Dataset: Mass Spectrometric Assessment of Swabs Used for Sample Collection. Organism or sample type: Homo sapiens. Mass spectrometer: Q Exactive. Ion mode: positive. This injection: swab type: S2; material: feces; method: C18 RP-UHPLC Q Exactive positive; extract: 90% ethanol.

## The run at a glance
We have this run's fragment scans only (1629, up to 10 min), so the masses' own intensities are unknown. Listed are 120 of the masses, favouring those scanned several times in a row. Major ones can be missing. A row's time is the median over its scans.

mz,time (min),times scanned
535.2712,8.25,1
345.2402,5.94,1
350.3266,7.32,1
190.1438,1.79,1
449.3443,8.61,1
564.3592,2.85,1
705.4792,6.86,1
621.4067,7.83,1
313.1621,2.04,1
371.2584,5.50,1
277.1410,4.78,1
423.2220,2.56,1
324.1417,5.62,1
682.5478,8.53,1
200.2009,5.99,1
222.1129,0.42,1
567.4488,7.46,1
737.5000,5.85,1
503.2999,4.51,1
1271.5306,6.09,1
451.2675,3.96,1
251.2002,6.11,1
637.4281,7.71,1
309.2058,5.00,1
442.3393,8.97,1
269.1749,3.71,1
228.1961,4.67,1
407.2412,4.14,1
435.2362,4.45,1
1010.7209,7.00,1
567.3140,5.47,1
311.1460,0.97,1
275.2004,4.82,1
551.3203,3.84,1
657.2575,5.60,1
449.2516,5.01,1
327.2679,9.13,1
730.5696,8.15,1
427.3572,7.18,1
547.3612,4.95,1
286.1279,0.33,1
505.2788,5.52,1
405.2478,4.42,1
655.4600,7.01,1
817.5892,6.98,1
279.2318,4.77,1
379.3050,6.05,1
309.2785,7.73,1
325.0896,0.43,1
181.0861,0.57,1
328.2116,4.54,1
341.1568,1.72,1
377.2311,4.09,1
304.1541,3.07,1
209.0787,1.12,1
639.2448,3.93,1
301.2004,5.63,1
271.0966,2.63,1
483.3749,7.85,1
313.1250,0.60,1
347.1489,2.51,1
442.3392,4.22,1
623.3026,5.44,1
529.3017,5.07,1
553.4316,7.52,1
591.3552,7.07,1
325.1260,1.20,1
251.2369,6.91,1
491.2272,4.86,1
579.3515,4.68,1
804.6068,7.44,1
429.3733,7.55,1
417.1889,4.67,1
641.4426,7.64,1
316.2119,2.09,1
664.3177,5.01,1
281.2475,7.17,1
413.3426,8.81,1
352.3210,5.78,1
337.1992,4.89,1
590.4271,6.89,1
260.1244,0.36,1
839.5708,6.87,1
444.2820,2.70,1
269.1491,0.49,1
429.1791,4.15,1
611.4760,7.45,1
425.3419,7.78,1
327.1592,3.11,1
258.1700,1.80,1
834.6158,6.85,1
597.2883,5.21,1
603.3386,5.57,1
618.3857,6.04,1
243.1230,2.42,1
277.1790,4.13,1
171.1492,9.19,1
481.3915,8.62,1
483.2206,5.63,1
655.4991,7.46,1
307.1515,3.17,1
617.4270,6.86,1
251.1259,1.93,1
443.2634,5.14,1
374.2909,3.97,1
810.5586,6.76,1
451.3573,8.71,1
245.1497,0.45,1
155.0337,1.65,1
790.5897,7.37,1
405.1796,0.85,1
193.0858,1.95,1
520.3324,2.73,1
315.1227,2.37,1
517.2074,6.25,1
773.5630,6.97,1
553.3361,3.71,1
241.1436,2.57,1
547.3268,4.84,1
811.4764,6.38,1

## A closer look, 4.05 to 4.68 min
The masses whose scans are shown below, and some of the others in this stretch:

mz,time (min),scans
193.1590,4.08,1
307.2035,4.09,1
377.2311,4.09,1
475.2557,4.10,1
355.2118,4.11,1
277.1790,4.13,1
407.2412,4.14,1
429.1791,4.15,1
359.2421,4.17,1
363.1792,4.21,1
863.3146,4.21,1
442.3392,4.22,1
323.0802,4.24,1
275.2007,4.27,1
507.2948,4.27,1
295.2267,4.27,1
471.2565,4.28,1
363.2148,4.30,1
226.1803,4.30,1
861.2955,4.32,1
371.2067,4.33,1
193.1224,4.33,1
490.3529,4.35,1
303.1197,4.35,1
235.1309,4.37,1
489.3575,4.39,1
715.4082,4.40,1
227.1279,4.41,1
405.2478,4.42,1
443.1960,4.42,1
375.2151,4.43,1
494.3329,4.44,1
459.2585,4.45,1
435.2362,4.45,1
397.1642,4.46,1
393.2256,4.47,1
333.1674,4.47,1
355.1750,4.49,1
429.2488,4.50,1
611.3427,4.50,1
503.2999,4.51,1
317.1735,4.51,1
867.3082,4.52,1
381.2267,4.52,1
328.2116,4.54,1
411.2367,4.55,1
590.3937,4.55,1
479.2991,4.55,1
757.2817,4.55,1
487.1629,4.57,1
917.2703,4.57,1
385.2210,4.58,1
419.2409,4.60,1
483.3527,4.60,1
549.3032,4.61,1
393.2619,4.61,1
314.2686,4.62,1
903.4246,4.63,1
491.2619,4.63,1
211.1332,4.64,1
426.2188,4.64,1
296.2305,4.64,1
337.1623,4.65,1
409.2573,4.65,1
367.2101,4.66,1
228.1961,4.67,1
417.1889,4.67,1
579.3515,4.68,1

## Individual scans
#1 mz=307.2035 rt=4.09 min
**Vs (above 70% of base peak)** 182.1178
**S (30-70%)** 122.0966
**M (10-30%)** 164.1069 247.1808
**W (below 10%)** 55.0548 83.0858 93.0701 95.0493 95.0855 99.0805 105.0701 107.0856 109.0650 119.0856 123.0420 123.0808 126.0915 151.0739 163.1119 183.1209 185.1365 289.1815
Best ion formula, uncertain: C17H27N2O3+.
Peak formulas, by exact mass: 83.0858 C6H11+; 122.0966 C8H12N+; 126.0915 C7H12NO+; 164.1069 C10H14NO+; 182.1178 C10H16NO2+; 247.1808 C15H23N2O+ loss of C2H4O2

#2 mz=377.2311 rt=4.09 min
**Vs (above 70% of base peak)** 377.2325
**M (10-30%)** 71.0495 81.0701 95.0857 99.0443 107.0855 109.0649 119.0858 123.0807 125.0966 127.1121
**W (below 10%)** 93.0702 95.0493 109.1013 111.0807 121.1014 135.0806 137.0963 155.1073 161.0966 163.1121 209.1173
Ranked ion formulas (unconfirmed): C22H33O5+, score 0.88. Under C22H33O5+: fragments: 209.1173 C12H17O3+, 163.1121 C11H15O+, 161.0966 C11H13O+, 155.1073 C9H15O2+, 137.0963 C9H13O+, 135.0806 C9H11O+, 127.1121 C8H15O+, 125.0966 C8H13O+, 123.0807 C8H11O+, 121.1014 C9H13+, 119.0858 C9H11+, 111.0807 C7H11O+, 109.1013 C8H13+, 109.0649 C7H9O+, 107.0855 C8H11+, 99.0443 C5H7O2+, 95.0857 C7H11+, 95.0493 C6H7O+, 93.0702 C7H9+, 81.0701 C6H9+, 71.0495 C4H7O+. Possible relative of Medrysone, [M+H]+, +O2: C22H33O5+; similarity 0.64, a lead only.

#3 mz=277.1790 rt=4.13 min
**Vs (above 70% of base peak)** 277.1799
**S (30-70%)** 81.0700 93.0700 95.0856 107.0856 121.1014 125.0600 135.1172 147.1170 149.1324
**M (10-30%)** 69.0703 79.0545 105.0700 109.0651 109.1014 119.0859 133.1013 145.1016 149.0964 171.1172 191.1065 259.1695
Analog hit: 2-Methyl-6-methylidene-9-propan-2-yl-11-oxatricyclo[6.2.1.01,5]undecan-8-ol | C=C1CC2(O)OC3(CC2C(C)C)C(C)CCC13 | [M+H-H2O]+ | delta +58.0055 | +C2H2O2. Ion formula C17H25O3+. The scaffold is a hypothesis.
Peak formulas, by exact mass: 69.0703 C5H9+; 79.0545 C6H7+; 81.0700 C6H9+; 93.0700 C7H9+; 95.0856 C7H11+; 105.0700 C8H9+; 107.0856 C8H11+; 109.0651 C7H9O+; 109.1014 C8H13+; 119.0859 C9H11+; 121.1014 C9H13+; 125.0600 C7H9O2+; 133.1013 C10H13+; 135.1172 C10H15+; 145.1016 C11H13+; 147.1170 C11H15+; 149.0964 C10H13O+; 149.1324 C11H17+; 191.1065 C12H15O2+ loss of C5H10O; 259.1695 C17H23O2+ loss of H2O; 277.1799 precursor

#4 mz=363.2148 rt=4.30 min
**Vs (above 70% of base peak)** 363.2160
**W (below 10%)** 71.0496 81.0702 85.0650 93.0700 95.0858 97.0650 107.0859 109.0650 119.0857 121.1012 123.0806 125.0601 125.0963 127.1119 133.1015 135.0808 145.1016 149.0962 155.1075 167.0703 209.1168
Ion formula C19H32NaO5+; adduct and structure open. This ion alone may not settle the call.
Peak formulas, by exact mass: 71.0496 C4H7O+; 81.0702 C6H9+; 85.0650 C5H9O+; 93.0700 C7H9+; 95.0858 C7H11+; 97.0650 C6H9O+; 107.0859 C8H11+; 109.0650 C7H9O+; 119.0857 C9H11+; 121.1012 C9H13+; 123.0806 C8H11O+; 125.0601 C7H9O2+; 125.0963 C8H13O+; 127.1119 C8H15O+; 133.1015 C10H13+; 135.0808 C9H11O+; 145.1016 C11H13+; 149.0962 C10H13O+; 155.1075 C9H15O2+; 167.0703 C9H11O3+; 209.1168 C12H17O3+; 363.2160 precursor

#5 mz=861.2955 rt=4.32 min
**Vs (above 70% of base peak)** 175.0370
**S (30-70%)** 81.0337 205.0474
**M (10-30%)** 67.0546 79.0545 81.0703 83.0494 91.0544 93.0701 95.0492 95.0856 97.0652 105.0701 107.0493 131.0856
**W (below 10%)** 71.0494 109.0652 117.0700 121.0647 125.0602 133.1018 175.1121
By mass alone: 133.1018 C10H13+, 131.0856 C10H11+, 125.0602 C7H9O2+, 109.0652 C7H9O+, 107.0493 C7H7O+, 105.0701 C8H9+, 97.0652 C6H9O+, 95.0856 C7H11+, 95.0492 C6H7O+, 93.0701 C7H9+, 91.0544 C7H7+, 83.0494 C5H7O+, 81.0703 C6H9+, 81.0337 C5H5O+, 79.0545 C6H7+, 67.0546 C5H7+.

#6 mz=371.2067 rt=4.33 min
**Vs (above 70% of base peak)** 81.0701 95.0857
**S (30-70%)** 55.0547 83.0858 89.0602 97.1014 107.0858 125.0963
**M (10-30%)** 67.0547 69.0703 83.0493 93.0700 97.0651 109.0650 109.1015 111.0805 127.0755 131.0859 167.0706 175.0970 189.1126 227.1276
Ion formula C19H31O7+; adduct and structure open. This ion alone may not settle the call.
Peak formulas, by exact mass: 55.0547 C4H7+; 67.0547 C5H7+; 69.0703 C5H9+; 81.0701 C6H9+; 83.0493 C5H7O+; 83.0858 C6H11+; 89.0602 C4H9O2+; 93.0700 C7H9+; 95.0857 C7H11+; 97.0651 C6H9O+; 97.1014 C7H13+; 107.0858 C8H11+; 109.0650 C7H9O+; 109.1015 C8H13+; 111.0805 C7H11O+; 125.0963 C8H13O+; 127.0755 C7H11O2+; 131.0859 C10H11+; 167.0706 C9H11O3+; 175.0970 C8H15O4+; 189.1126 C9H17O4+; 227.1276 C12H19O4+

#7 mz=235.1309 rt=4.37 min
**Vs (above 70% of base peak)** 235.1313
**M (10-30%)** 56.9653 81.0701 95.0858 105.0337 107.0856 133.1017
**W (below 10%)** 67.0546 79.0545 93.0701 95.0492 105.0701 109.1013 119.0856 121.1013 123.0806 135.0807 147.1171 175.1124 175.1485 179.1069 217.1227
Ion formula C12H20NaO3+; adduct and structure open. This ion alone may not settle the call.
Peak formulas, by exact mass: 67.0546 C5H7+; 79.0545 C6H7+; 81.0701 C6H9+; 93.0701 C7H9+; 95.0492 C6H7O+; 95.0858 C7H11+; 105.0337 C7H5O+; 105.0701 C8H9+; 107.0856 C8H11+; 109.1013 C8H13+; 119.0856 C9H11+; 121.1013 C9H13+; 123.0806 C8H11O+; 133.1017 C10H13+; 135.0807 C9H11O+; 147.1171 C11H15+; 175.1124 C12H15O+; 179.1069 C11H15O2+; 235.1313 precursor

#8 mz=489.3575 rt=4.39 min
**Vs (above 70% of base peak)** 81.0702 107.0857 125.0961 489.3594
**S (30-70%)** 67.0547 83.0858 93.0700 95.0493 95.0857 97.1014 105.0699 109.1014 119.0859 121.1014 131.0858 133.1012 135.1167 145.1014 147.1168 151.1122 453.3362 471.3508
Ion formula C30H49O5+; adduct and structure open.
Peak formulas, by exact mass: 67.0547 C5H7+; 81.0702 C6H9+; 83.0858 C6H11+; 93.0700 C7H9+; 95.0493 C6H7O+; 95.0857 C7H11+; 97.1014 C7H13+; 105.0699 C8H9+; 107.0857 C8H11+; 109.1014 C8H13+; 119.0859 C9H11+; 121.1014 C9H13+; 125.0961 C8H13O+; 131.0858 C10H11+; 133.1012 C10H13+; 135.1167 C10H15+; 145.1014 C11H13+; 147.1168 C11H15+; 151.1122 C10H15O+; 453.3362 C30H45O3+ loss of 2 H2O; 489.3594 precursor

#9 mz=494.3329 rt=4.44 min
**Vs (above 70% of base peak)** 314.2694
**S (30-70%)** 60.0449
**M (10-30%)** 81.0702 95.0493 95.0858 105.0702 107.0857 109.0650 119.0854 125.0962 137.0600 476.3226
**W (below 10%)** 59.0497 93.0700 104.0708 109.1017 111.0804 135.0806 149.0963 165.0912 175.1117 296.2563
Precursor loses H2O to 476.3226, C6H12O6 to 314.2694. Ranked ion formulas (unconfirmed): C24H48NO9+, score 0.83; C25H52NO4S2+, score 0.11. Under C24H48NO9+: peaks explained: 476.3226 C24H46NO8+, 314.2694 C18H36NO3+, 175.1117 C12H15O+, 165.0912 C10H13O2+, 149.0963 C10H13O+, 137.0600 C8H9O2+, 135.0806 C9H11O+, 125.0962 C8H13O+, 119.0854 C9H11+, 111.0804 C7H11O+, 109.1017 C8H13+, 109.0650 C7H9O+, 107.0857 C8H11+, 105.0702 C8H9+, 104.0708 C4H10NO2+, 95.0858 C7H11+, 95.0493 C6H7O+, 93.0700 C7H9+, 81.0702 C6H9+, 60.0449 C2H6NO+, 59.0497 C3H7O+.

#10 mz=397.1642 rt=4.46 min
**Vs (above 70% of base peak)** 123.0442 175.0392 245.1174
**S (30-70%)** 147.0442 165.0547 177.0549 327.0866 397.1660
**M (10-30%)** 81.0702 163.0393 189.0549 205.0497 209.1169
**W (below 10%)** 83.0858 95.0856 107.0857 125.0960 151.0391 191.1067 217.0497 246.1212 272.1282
Best ion formula, uncertain: C23H25O6+.
Peak formulas, by exact mass: 81.0702 C6H9+; 83.0858 C6H11+; 95.0856 C7H11+; 107.0857 C8H11+; 123.0442 C7H7O2+; 125.0960 C8H13O+; 147.0442 C9H7O2+; 151.0391 C8H7O3+; 163.0393 C9H7O3+; 165.0547 C9H9O3+; 175.0392 C10H7O3+; 177.0549 C10H9O3+; 189.0549 C11H9O3+; 191.1067 C12H15O2+; 205.0497 C11H9O4+; 209.1169 C12H17O3+; 217.0497 C12H9O4+; 245.1174 C15H17O3+; 327.0866 C18H15O6+ loss of C5H10; 397.1660 precursor

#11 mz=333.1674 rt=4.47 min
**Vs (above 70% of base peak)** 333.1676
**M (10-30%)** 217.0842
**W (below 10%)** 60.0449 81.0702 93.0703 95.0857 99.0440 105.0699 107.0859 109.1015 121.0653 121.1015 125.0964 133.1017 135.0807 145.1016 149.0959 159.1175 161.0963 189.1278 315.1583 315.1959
Ion formula C17H26NaO5+; adduct and structure open. This ion alone may not settle the call.
Peak formulas, by exact mass: 81.0702 C6H9+; 93.0703 C7H9+; 95.0857 C7H11+; 99.0440 C5H7O2+; 105.0699 C8H9+; 107.0859 C8H11+; 109.1015 C8H13+; 121.0653 C8H9O+; 121.1015 C9H13+; 125.0964 C8H13O+; 133.1017 C10H13+; 135.0807 C9H11O+; 145.1016 C11H13+; 149.0959 C10H13O+; 159.1175 C12H15+; 161.0963 C11H13O+; 189.1278 C13H17O+; 217.0842 C11H14NaO3+; 315.1583 C17H24NaO4+ loss of H2O; 333.1676 precursor

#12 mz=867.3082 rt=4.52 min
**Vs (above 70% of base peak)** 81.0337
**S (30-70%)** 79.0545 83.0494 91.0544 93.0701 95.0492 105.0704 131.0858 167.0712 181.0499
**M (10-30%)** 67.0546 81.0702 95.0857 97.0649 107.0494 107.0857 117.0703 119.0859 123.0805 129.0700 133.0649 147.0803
By mass alone: 167.0712 C9H11O3+, 131.0858 C10H11+, 129.0700 C10H9+, 123.0805 C8H11O+, 119.0859 C9H11+, 117.0703 C9H9+, 107.0857 C8H11+, 107.0494 C7H7O+, 105.0704 C8H9+, 97.0649 C6H9O+, 95.0857 C7H11+, 95.0492 C6H7O+, 93.0701 C7H9+, 91.0544 C7H7+, 83.0494 C5H7O+, 81.0702 C6H9+, 81.0337 C5H5O+, 79.0545 C6H7+, 67.0546 C5H7+. Commonly read as 91.0544 (benzyl or tropylium), though other structures fit.

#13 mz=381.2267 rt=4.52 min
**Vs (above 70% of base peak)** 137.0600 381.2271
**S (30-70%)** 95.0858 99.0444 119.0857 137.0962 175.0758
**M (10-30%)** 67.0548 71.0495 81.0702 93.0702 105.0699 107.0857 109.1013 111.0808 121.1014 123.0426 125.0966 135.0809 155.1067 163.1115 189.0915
Best ion formula, uncertain: C21H33O6+.
Peak formulas, by exact mass: 67.0548 C5H7+; 71.0495 C4H7O+; 81.0702 C6H9+; 93.0702 C7H9+; 95.0858 C7H11+; 99.0444 C5H7O2+; 105.0699 C8H9+; 107.0857 C8H11+; 109.1013 C8H13+; 111.0808 C7H11O+; 119.0857 C9H11+; 121.1014 C9H13+; 125.0966 C8H13O+; 135.0809 C9H11O+; 137.0600 C8H9O2+; 137.0962 C9H13O+; 155.1067 C9H15O2+; 163.1115 C11H15O+; 175.0758 C11H11O2+; 189.0915 C12H13O2+; 381.2271 precursor

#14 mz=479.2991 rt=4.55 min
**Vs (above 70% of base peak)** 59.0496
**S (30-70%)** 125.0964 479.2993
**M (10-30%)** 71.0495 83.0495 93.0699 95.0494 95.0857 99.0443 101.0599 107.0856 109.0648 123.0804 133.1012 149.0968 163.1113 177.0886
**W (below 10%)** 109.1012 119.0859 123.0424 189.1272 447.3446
Ion formula C27H43O7+; adduct and structure open.
Peak formulas, by exact mass: 59.0496 C3H7O+; 71.0495 C4H7O+; 83.0495 C5H7O+; 93.0699 C7H9+; 95.0494 C6H7O+; 95.0857 C7H11+; 99.0443 C5H7O2+; 101.0599 C5H9O2+; 107.0856 C8H11+; 109.0648 C7H9O+; 109.1012 C8H13+; 119.0859 C9H11+; 123.0804 C8H11O+; 125.0964 C8H13O+; 133.1012 C10H13+; 149.0968 C10H13O+; 163.1113 C11H15O+; 189.1272 C13H17O+; 479.2993 precursor

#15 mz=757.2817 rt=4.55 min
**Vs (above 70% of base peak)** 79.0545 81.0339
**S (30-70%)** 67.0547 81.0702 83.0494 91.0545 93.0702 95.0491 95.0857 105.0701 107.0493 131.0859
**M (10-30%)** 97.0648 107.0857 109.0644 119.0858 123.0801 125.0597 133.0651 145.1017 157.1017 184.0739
By mass alone: 157.1017 C12H13+, 145.1017 C11H13+, 131.0859 C10H11+, 125.0597 C7H9O2+, 119.0858 C9H11+, 107.0857 C8H11+, 107.0493 C7H7O+, 105.0701 C8H9+, 97.0648 C6H9O+, 95.0857 C7H11+, 95.0491 C6H7O+, 93.0702 C7H9+, 91.0545 C7H7+, 83.0494 C5H7O+, 81.0702 C6H9+, 81.0339 C5H5O+, 79.0545 C6H7+, 67.0547 C5H7+. Commonly read as 91.0545 (benzyl or tropylium), though other structures fit. Ranked ion formulas (unconfirmed): C37H45N2O15+, score 0.16.

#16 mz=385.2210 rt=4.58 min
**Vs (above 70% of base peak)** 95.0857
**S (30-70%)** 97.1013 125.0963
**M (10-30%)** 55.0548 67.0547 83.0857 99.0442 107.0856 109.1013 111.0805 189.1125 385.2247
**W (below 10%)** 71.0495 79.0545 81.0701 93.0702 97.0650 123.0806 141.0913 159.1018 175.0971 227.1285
Best ion formula, uncertain: C20H33O7+. This ion alone may not settle the call.
Peak formulas, by exact mass: 55.0548 C4H7+; 67.0547 C5H7+; 71.0495 C4H7O+; 79.0545 C6H7+; 81.0701 C6H9+; 83.0857 C6H11+; 93.0702 C7H9+; 95.0857 C7H11+; 97.0650 C6H9O+; 97.1013 C7H13+; 99.0442 C5H7O2+; 107.0856 C8H11+; 109.1013 C8H13+; 111.0805 C7H11O+; 123.0806 C8H11O+; 125.0963 C8H13O+; 141.0913 C8H13O2+; 159.1018 C8H15O3+; 175.0971 C8H15O4+; 189.1125 C9H17O4+; 227.1285 C12H19O4+; 385.2247 precursor

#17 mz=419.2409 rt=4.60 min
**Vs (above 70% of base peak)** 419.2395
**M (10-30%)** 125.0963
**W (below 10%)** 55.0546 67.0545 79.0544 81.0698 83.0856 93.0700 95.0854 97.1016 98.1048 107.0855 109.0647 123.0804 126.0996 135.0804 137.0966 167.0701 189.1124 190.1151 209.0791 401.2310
Best ion formula, uncertain: C22H36NaO6+.
Peak formulas, by exact mass: 55.0546 C4H7+; 67.0545 C5H7+; 79.0544 C6H7+; 81.0698 C6H9+; 83.0856 C6H11+; 93.0700 C7H9+; 95.0854 C7H11+; 97.1016 C7H13+; 107.0855 C8H11+; 109.0647 C7H9O+; 123.0804 C8H11O+; 125.0963 C8H13O+; 135.0804 C9H11O+; 137.0966 C9H13O+; 167.0701 C9H11O3+; 189.1124 C9H17O4+; 209.0791 C9H14NaO4+; 401.2310 C22H34NaO5+ loss of H2O; 419.2395 precursor

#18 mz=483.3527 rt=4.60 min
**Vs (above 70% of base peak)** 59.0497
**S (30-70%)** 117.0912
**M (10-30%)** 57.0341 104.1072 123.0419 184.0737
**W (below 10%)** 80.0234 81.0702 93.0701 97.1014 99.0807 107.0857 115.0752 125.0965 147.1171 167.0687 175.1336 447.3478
Likely PPG (8), CC(O)COC(C)COC(C)COC(C)COC(C)COC(C)COC(C)COC(C)CO (C24H50O9, [M+H]+).
Peak formulas, by exact mass: 57.0341 C3H5O+; 59.0497 C3H7O+; 115.0752 C6H11O2+; 117.0912 C6H13O2+; 175.1336 C9H19O3+
Candidates for C24H50O9 [M+H]+, with the chance of each: PPG (8), CC(O)COC(C)COC(C)COC(C)COC(C)COC(C)COC(C)COC(C)CO 0.83; none of these 0.17

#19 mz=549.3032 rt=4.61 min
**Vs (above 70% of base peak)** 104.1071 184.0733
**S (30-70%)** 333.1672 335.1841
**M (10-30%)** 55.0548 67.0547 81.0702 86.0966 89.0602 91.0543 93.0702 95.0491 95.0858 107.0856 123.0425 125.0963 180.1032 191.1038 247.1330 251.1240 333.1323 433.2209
By mass alone: 125.0963 C8H13O+, 107.0856 C8H11+, 104.1071 C5H14NO+, 95.0858 C7H11+, 95.0491 C6H7O+, 93.0702 C7H9+, 91.0543 C7H7+, 89.0602 C4H9O2+, 86.0966 C5H12N+, 81.0702 C6H9+, 67.0547 C5H7+, 55.0548 C4H7+. Commonly read as 104.1071 (choline), 91.0543 (benzyl or tropylium), 89.0602 (polyethylene glycol unit), though other structures fit.

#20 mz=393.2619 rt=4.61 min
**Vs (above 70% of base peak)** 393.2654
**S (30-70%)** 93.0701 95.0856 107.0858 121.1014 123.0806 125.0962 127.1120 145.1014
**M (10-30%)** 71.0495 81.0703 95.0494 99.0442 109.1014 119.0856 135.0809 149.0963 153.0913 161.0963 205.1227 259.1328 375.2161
Best ion formula, uncertain: C23H37O5+. This ion alone may not settle the call.
Peak formulas, by exact mass: 71.0495 C4H7O+; 81.0703 C6H9+; 93.0701 C7H9+; 95.0494 C6H7O+; 95.0856 C7H11+; 99.0442 C5H7O2+; 107.0858 C8H11+; 109.1014 C8H13+; 119.0856 C9H11+; 121.1014 C9H13+; 123.0806 C8H11O+; 125.0962 C8H13O+; 127.1120 C8H15O+; 135.0809 C9H11O+; 145.1014 C11H13+; 149.0963 C10H13O+; 153.0913 C9H13O2+; 161.0963 C11H13O+; 205.1227 C13H17O2+; 393.2654 precursor

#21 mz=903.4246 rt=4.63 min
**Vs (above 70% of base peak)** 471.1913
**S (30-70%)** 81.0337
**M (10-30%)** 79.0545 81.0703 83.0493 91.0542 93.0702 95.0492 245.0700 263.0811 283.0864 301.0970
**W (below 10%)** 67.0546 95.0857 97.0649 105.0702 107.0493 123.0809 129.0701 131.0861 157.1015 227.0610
By mass alone: 157.1015 C12H13+, 131.0861 C10H11+, 123.0809 C8H11O+, 107.0493 C7H7O+, 105.0702 C8H9+, 97.0649 C6H9O+, 95.0857 C7H11+, 95.0492 C6H7O+, 93.0702 C7H9+, 91.0542 C7H7+, 83.0493 C5H7O+, 81.0703 C6H9+, 81.0337 C5H5O+, 79.0545 C6H7+, 67.0546 C5H7+.

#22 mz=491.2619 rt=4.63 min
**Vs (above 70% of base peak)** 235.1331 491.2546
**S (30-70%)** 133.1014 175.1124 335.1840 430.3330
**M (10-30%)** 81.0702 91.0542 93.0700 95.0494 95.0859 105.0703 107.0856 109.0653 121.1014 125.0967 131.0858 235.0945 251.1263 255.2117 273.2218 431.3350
By mass alone: 133.1014 C10H13+, 131.0858 C10H11+, 125.0967 C8H13O+, 121.1014 C9H13+, 109.0653 C7H9O+, 107.0856 C8H11+, 105.0703 C8H9+, 95.0859 C7H11+, 95.0494 C6H7O+, 93.0700 C7H9+, 91.0542 C7H7+, 81.0702 C6H9+. Commonly read as 91.0542 (benzyl or tropylium), though other structures fit.

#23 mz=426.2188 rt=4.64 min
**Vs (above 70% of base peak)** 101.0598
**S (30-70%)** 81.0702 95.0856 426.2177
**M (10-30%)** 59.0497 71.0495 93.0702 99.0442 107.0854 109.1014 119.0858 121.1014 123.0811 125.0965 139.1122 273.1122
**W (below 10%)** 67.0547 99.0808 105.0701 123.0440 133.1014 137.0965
By mass alone: 139.1122 C9H15O+, 137.0965 C9H13O+, 133.1014 C10H13+, 125.0965 C8H13O+, 123.0811 C8H11O+, 121.1014 C9H13+, 119.0858 C9H11+, 109.1014 C8H13+, 107.0854 C8H11+, 105.0701 C8H9+, 101.0598 C5H9O2+, 99.0808 C6H11O+, 99.0442 C5H7O2+, 95.0856 C7H11+, 93.0702 C7H9+, 81.0702 C6H9+, 71.0495 C4H7O+, 67.0547 C5H7+, 59.0497 C3H7O+.

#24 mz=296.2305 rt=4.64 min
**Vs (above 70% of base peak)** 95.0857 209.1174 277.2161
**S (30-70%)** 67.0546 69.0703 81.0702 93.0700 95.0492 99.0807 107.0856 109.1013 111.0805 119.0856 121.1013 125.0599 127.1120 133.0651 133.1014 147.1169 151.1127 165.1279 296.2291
Best ion formula, uncertain: C18H31O3+. The selected precursor is its M+1 isotope peak.

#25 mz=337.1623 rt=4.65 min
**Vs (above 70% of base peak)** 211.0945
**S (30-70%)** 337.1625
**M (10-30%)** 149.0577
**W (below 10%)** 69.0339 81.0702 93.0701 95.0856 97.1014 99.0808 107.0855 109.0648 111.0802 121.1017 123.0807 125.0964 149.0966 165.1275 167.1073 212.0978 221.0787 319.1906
Likely formula C16H26O6 ([M+Na]+, ion C16H26NaO6+).
Peak formulas, by exact mass: 81.0702 C6H9+; 93.0701 C7H9+; 95.0856 C7H11+; 107.0855 C8H11+; 109.0648 C7H9O+; 123.0807 C8H11O+; 125.0964 C8H13O+; 149.0577 C7H10NaO2+; 167.1073 C10H15O2+; 211.0945 C9H16NaO4+; 337.1625 precursor

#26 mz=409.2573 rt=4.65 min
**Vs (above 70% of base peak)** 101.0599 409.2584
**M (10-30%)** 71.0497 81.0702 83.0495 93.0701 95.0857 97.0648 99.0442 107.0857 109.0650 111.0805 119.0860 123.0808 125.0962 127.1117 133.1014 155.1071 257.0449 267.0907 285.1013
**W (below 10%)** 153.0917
Ranked ion formulas (unconfirmed): C23H37O6+, score 0.77. Under C23H37O6+: assigned product ions: 155.1071 C9H15O2+, 153.0917 C9H13O2+, 133.1014 C10H13+, 127.1117 C8H15O+, 125.0962 C8H13O+, 123.0808 C8H11O+, 119.0860 C9H11+, 111.0805 C7H11O+, 109.0650 C7H9O+, 107.0857 C8H11+, 101.0599 C5H9O2+, 99.0442 C5H7O2+, 97.0648 C6H9O+, 95.0857 C7H11+, 93.0701 C7H9+, 83.0495 C5H7O+, 81.0702 C6H9+, 71.0497 C4H7O+.

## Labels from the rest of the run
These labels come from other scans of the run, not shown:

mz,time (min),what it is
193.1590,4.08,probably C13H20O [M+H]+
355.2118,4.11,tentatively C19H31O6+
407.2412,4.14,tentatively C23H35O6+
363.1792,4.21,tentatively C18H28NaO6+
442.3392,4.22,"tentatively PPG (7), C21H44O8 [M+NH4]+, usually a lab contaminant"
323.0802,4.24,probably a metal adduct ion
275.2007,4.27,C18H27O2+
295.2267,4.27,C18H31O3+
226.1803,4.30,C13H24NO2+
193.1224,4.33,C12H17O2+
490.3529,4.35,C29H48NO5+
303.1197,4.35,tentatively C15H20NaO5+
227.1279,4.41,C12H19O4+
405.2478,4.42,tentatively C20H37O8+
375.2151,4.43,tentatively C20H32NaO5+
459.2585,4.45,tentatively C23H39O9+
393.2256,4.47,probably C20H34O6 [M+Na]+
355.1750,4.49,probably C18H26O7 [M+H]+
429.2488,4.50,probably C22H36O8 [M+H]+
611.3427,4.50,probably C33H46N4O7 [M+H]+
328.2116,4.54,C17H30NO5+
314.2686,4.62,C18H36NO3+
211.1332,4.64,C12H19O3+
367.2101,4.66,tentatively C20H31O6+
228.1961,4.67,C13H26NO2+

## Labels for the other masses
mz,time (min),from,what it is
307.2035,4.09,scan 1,tentatively C17H27N2O3+
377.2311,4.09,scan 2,not assigned
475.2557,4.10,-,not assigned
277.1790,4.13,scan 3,C17H25O3+
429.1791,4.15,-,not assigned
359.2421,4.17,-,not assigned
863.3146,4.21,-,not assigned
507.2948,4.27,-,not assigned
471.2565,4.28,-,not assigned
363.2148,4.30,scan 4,probably C19H32NaO5+
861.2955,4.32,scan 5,not assigned
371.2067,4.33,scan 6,probably C19H31O7+
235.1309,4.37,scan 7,probably C12H20NaO3+
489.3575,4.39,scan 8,C30H49O5+
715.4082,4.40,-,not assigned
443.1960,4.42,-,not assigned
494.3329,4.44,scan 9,not assigned
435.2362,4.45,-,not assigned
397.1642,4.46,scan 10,tentatively C23H25O6+
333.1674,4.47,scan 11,probably C17H26NaO5+
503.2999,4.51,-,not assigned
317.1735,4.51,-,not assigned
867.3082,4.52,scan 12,not assigned
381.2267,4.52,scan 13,tentatively C21H33O6+
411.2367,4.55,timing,probably [M+H-H2O]+ of the molecule that gives 429.2488 (C22H36O8)
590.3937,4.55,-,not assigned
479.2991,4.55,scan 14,C27H43O7+
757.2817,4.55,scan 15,not assigned
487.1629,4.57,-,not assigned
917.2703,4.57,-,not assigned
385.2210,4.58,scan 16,tentatively C20H33O7+
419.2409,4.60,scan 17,tentatively C22H36NaO6+
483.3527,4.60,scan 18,"likely PPG (8), C24H50O9 [M+H]+, usually a lab contaminant"
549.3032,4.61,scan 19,not assigned
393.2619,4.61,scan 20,tentatively C23H37O5+
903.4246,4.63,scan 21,not assigned
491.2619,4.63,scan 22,not assigned
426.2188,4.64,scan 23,not assigned
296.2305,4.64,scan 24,perhaps an isotope peak of C18H31O3+
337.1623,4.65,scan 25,probably C16H26O6 [M+Na]+
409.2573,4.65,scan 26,not assigned
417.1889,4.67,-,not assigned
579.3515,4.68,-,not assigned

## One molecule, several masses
- At 4.50 min, 2 masses probably come from one molecule, C22H36O8: 429.2488 [M+H]+ and 411.2367 [M+H-H2O]+.